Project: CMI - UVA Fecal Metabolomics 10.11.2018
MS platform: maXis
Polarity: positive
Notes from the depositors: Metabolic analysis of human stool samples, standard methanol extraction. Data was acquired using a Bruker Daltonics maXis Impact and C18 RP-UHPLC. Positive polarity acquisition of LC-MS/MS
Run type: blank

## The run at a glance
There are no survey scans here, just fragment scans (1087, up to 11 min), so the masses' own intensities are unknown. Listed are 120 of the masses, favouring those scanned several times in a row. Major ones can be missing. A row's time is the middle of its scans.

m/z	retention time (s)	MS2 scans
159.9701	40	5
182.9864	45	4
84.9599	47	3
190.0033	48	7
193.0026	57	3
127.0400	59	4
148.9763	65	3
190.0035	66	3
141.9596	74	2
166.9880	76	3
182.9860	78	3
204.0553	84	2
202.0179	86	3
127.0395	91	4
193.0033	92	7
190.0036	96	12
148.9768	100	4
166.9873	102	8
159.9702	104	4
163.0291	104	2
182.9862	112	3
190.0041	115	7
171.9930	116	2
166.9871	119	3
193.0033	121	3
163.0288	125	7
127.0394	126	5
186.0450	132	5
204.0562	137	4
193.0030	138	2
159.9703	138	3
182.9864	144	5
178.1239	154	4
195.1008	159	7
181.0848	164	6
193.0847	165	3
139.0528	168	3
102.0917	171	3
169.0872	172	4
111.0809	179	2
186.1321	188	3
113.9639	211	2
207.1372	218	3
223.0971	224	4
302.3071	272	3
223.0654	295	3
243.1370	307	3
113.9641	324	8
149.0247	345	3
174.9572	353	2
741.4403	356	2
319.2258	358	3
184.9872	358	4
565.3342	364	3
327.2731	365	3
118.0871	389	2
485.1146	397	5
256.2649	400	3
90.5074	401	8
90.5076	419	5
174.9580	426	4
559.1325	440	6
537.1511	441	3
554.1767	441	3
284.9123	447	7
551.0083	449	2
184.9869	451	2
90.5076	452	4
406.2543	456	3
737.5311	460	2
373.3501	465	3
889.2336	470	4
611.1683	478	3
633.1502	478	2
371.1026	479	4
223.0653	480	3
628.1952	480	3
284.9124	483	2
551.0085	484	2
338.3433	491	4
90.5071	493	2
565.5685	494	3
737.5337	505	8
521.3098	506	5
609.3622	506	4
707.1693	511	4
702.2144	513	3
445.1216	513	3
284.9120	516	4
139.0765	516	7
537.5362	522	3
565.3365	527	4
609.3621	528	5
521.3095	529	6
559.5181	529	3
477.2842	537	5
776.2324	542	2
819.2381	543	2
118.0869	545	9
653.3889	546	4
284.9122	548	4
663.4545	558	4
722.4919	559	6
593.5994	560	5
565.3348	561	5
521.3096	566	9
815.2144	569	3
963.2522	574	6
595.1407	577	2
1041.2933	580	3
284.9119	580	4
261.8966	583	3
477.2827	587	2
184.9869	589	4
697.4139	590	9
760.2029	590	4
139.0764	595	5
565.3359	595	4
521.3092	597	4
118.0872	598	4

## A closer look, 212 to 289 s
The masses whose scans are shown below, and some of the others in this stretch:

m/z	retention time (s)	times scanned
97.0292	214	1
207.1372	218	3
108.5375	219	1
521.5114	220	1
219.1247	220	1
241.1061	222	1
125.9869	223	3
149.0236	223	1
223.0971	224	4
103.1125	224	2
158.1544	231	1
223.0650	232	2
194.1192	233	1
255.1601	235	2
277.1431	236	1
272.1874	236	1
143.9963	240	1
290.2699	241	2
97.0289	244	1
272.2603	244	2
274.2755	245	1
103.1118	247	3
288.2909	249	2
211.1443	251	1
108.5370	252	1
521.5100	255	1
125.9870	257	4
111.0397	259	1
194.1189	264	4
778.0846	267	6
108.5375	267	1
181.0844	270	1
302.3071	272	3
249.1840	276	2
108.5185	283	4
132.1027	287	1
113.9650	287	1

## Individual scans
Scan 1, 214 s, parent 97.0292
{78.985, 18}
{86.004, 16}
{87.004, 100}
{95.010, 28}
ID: Ion formula probably C5H5O2+. Much of the strong signal is not assigned to this ion.

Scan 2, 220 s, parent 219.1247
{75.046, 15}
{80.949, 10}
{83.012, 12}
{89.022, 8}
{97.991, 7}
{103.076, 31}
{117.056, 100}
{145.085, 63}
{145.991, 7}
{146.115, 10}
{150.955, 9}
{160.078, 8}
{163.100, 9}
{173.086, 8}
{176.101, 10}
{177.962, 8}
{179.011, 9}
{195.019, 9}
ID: Ion formula probably C10H19O5+. The call may need more than this one scan. (p = 0.62).
Peak formulas, by exact mass:
- 83.012 C4H3O2+
- 103.076 C5H11O2+
- 117.056 C5H9O3+
- 145.085 C7H13O3+ loss of C3H6O2

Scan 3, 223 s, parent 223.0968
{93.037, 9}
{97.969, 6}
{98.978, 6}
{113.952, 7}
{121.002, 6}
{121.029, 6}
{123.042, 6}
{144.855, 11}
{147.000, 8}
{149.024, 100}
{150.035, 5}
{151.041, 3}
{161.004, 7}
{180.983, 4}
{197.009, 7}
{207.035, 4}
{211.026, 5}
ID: Ion C12H15O4+, likely [M+H]+ of C12H14O4; structure open. (p = 0.94). Class: Benzene and substituted derivatives.
Peak formulas, by exact mass:
- 121.029 C7H5O2+
- 149.024 C8H5O3+ loss of C4H10O
Ranked candidates for C12H14O4 [M+H]+:
- Diethyl phthalate, CCOC(=O)c1ccccc1C(=O)OCC: 0.43
- Monobutyl phthalate, CCCCOC(=O)c1ccccc1C(=O)O: 0.08
- something else: 0.49

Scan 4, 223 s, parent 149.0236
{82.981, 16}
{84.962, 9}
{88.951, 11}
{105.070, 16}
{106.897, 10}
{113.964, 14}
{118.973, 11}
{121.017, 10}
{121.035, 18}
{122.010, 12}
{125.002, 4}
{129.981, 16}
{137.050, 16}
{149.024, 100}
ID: Ion formula probably C8H5O3+. Possibly formed in the source. Much of the strong signal is not assigned to this ion.

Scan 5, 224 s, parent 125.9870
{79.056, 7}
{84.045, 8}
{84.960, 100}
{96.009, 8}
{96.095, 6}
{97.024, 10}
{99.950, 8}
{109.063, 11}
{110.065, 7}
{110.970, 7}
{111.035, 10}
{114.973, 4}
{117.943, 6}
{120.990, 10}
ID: Reads as calcium adduct ion (CaC3H4NO2+). A better scan would help confirm this. (p = 0.82)

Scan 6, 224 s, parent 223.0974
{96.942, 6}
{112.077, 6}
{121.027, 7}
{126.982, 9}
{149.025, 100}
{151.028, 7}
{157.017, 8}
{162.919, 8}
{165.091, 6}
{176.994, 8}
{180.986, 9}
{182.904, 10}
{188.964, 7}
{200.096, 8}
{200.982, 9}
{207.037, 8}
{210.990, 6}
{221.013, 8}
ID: Ion C12H15O4+, likely [M+H]+ of C12H14O4; structure open. (p = 0.91).
Peak formulas, by exact mass:
- 149.025 C8H5O3+ loss of C4H10O
- 165.091 C10H13O2+ loss of C2H2O2
Ranked candidates for C12H14O4 [M+H]+:
- Diethyl phthalate, CCOC(=O)c1ccccc1C(=O)OCC: 0.34
- Monobutyl phthalate, CCCCOC(=O)c1ccccc1C(=O)O: 0.05
- something else: 0.61

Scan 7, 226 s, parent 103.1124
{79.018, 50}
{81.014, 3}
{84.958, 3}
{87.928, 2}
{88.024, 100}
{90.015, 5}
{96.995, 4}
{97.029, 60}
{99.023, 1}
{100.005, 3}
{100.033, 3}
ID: Ion C6H15O+, likely [M+H]+ of C6H14O; structure open. Much of the strong signal is not assigned to this ion.

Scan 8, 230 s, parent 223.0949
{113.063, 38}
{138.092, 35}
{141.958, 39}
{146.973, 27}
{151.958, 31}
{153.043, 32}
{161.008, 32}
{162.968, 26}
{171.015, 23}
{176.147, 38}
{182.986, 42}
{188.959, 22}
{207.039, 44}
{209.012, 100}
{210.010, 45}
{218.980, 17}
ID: Ion formula probably C10H16NaO4+. This ion alone may not settle the call. Much of the strong signal is not assigned to this ion.

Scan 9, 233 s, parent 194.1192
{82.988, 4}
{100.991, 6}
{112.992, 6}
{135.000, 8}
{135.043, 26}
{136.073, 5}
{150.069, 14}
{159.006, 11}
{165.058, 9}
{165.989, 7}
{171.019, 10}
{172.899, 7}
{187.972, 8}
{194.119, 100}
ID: Ion formula probably C11H16NO2+. A better scan would help confirm this.

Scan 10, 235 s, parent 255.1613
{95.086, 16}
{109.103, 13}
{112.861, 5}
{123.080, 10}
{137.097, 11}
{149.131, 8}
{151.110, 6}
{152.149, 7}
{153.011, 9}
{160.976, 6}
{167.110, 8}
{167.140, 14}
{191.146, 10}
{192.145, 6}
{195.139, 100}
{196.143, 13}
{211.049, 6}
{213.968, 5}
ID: Ion formula probably C14H23O4+. A better scan would help confirm this. (p = 0.79).
Peak formulas, by exact mass:
- 95.086 C7H11+
- 109.103 C8H13+
- 123.080 C8H11O+
- 137.097 C9H13O+
- 195.139 C12H19O2+ loss of C2H4O2

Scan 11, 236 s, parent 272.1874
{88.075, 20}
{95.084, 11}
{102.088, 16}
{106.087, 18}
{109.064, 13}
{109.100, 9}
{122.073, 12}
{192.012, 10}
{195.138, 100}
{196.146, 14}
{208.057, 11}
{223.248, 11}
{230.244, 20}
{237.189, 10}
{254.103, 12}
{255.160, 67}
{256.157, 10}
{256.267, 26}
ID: Tentative formulas, best first: C14H26NO4+, score 0.77. Assuming C14H26NO4+: assigned product ions: 256.157 C13H22NO4+, 255.160 C14H23O4+, 195.138 C12H19O2+, 109.100 C8H13+, 109.064 C7H9O+. Losses from the precursor: NH3 to 255.160.

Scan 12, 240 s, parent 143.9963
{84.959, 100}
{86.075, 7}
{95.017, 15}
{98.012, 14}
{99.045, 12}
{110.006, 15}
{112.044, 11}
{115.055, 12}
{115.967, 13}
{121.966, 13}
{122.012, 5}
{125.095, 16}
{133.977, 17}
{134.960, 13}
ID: No confident match or formula.

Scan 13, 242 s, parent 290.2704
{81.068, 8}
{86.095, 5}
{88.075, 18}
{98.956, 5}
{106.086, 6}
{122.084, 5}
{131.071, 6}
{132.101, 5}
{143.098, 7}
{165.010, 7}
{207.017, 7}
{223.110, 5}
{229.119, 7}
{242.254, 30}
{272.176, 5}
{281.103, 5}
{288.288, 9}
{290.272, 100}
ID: Unknown.

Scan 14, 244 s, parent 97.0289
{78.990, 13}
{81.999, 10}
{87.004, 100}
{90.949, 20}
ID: Ion formula probably C5H5O2+. Much of the strong signal is not assigned to this ion.

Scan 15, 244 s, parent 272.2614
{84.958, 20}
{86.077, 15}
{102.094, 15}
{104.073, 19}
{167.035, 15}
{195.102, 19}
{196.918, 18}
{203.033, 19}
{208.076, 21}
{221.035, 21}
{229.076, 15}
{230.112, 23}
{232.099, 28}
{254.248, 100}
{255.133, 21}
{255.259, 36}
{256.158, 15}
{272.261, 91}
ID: Ion formula probably C16H34NO2+. A better scan would help confirm this. Much of the strong signal is not assigned to this ion.

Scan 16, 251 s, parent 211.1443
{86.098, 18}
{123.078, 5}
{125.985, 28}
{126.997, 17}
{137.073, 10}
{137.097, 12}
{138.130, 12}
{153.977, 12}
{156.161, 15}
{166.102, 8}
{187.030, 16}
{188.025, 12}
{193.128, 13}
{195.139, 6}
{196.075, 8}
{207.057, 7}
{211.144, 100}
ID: Ion C11H19N2O2+, likely [M+H]+ of C11H18N2O2; structure open.

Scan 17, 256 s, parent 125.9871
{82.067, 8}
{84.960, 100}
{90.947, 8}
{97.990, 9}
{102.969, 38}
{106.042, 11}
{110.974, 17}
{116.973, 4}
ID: Reads as inorganic or metal-containing ion. (p = 0.80)

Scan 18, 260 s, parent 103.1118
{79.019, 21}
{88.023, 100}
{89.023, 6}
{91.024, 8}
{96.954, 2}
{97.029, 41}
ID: Ion C6H15O+, likely [M+H]+ of C6H14O; structure open. Much of the strong signal is not assigned to this ion.

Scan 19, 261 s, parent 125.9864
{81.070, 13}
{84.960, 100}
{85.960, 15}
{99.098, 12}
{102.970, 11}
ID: Reads as inorganic or metal-containing ion. A better scan would help confirm this. (p = 0.71)

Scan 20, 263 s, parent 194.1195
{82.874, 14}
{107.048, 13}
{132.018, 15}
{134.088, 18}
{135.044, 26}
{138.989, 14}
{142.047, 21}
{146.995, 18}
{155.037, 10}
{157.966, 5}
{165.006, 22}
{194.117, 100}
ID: Ion formula probably C11H16NO2+. A better scan would help confirm this.

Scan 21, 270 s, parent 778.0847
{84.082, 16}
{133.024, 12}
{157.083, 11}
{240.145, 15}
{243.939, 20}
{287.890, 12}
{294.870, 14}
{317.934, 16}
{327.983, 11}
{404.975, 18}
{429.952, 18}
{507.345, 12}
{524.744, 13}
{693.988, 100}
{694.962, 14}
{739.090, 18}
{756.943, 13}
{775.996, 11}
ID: No confident match or formula.

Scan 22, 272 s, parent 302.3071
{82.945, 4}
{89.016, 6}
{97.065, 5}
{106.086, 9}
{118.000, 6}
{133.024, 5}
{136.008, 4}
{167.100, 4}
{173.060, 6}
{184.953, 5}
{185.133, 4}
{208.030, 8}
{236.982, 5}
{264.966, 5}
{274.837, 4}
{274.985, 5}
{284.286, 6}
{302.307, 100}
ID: Ion formula probably C18H40NO2+. A better scan would help confirm this.

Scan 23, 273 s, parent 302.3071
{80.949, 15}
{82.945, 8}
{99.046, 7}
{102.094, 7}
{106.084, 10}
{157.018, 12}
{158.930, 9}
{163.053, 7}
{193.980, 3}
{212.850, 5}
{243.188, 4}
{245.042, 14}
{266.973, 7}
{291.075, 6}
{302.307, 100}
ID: Ion formula probably C18H40NO2+. A better scan would help confirm this.

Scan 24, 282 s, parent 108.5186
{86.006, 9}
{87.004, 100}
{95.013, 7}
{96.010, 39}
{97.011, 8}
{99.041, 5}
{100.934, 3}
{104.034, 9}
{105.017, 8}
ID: Unknown.

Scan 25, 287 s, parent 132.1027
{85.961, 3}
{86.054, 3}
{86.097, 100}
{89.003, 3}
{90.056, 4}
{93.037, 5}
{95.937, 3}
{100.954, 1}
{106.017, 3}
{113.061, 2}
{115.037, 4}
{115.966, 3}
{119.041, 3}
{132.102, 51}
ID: Ion C6H14NO2+, likely [M+H]+ of C6H13NO2; structure open. (p = 0.90). Class: Carboxylic acids and derivatives. A better scan would help confirm this.
Peak formulas, by exact mass:
- 86.097 C5H12N+ loss of CH2O2
- 132.102 precursor
Ranked candidates for C6H13NO2 [M+H]+:
- Leucine, CC(C)CC(N)C(=O)O: 0.10
- Isoleucine, CCC(C)C(N)C(=O)O: 0.03
- something else: 0.87

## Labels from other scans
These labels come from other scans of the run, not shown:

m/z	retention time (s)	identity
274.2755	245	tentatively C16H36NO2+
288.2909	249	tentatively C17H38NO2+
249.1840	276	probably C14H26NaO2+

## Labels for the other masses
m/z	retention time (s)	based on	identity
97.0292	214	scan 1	tentatively C5H5O2+ (the spectrum may be mixed)
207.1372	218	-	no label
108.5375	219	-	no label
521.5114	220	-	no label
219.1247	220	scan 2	tentatively C10H19O5+
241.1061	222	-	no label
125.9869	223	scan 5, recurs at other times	probably a calcium adduct ion (perhaps background, or a peak's tail)
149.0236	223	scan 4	tentatively C8H5O3+ (the spectrum may be mixed)
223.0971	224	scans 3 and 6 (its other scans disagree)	probably C12H14O4 [M+H]+
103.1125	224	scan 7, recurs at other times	probably C6H14O [M+H]+ (the spectrum may be mixed) (perhaps background, or a peak's tail)
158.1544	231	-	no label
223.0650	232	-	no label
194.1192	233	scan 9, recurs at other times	tentatively C11H16NO2+ (perhaps background, or a peak's tail)
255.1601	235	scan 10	tentatively C14H23O4+
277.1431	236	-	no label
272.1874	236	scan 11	no label
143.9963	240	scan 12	no label
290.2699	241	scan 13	no label
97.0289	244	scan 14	tentatively C5H5O2+ (the spectrum may be mixed)
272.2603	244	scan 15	tentatively C16H34NO2+ (the spectrum may be mixed)
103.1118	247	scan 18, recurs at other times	probably C6H14O [M+H]+ (the spectrum may be mixed) (perhaps background, or a peak's tail)
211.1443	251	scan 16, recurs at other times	probably C11H18N2O2 [M+H]+ (perhaps background, or a peak's tail)
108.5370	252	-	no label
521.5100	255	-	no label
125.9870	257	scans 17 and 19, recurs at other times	probably an inorganic or metal-containing ion (perhaps background, or a peak's tail)
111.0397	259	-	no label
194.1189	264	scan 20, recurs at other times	tentatively C11H16NO2+ (perhaps background, or a peak's tail)
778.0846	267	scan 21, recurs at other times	no label (perhaps background, or a peak's tail)
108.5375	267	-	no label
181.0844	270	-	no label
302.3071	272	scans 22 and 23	tentatively C18H40NO2+
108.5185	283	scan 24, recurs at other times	no label (perhaps background, or a peak's tail)
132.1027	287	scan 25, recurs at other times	probably C6H13NO2 [M+H]+ (perhaps background, or a peak's tail)
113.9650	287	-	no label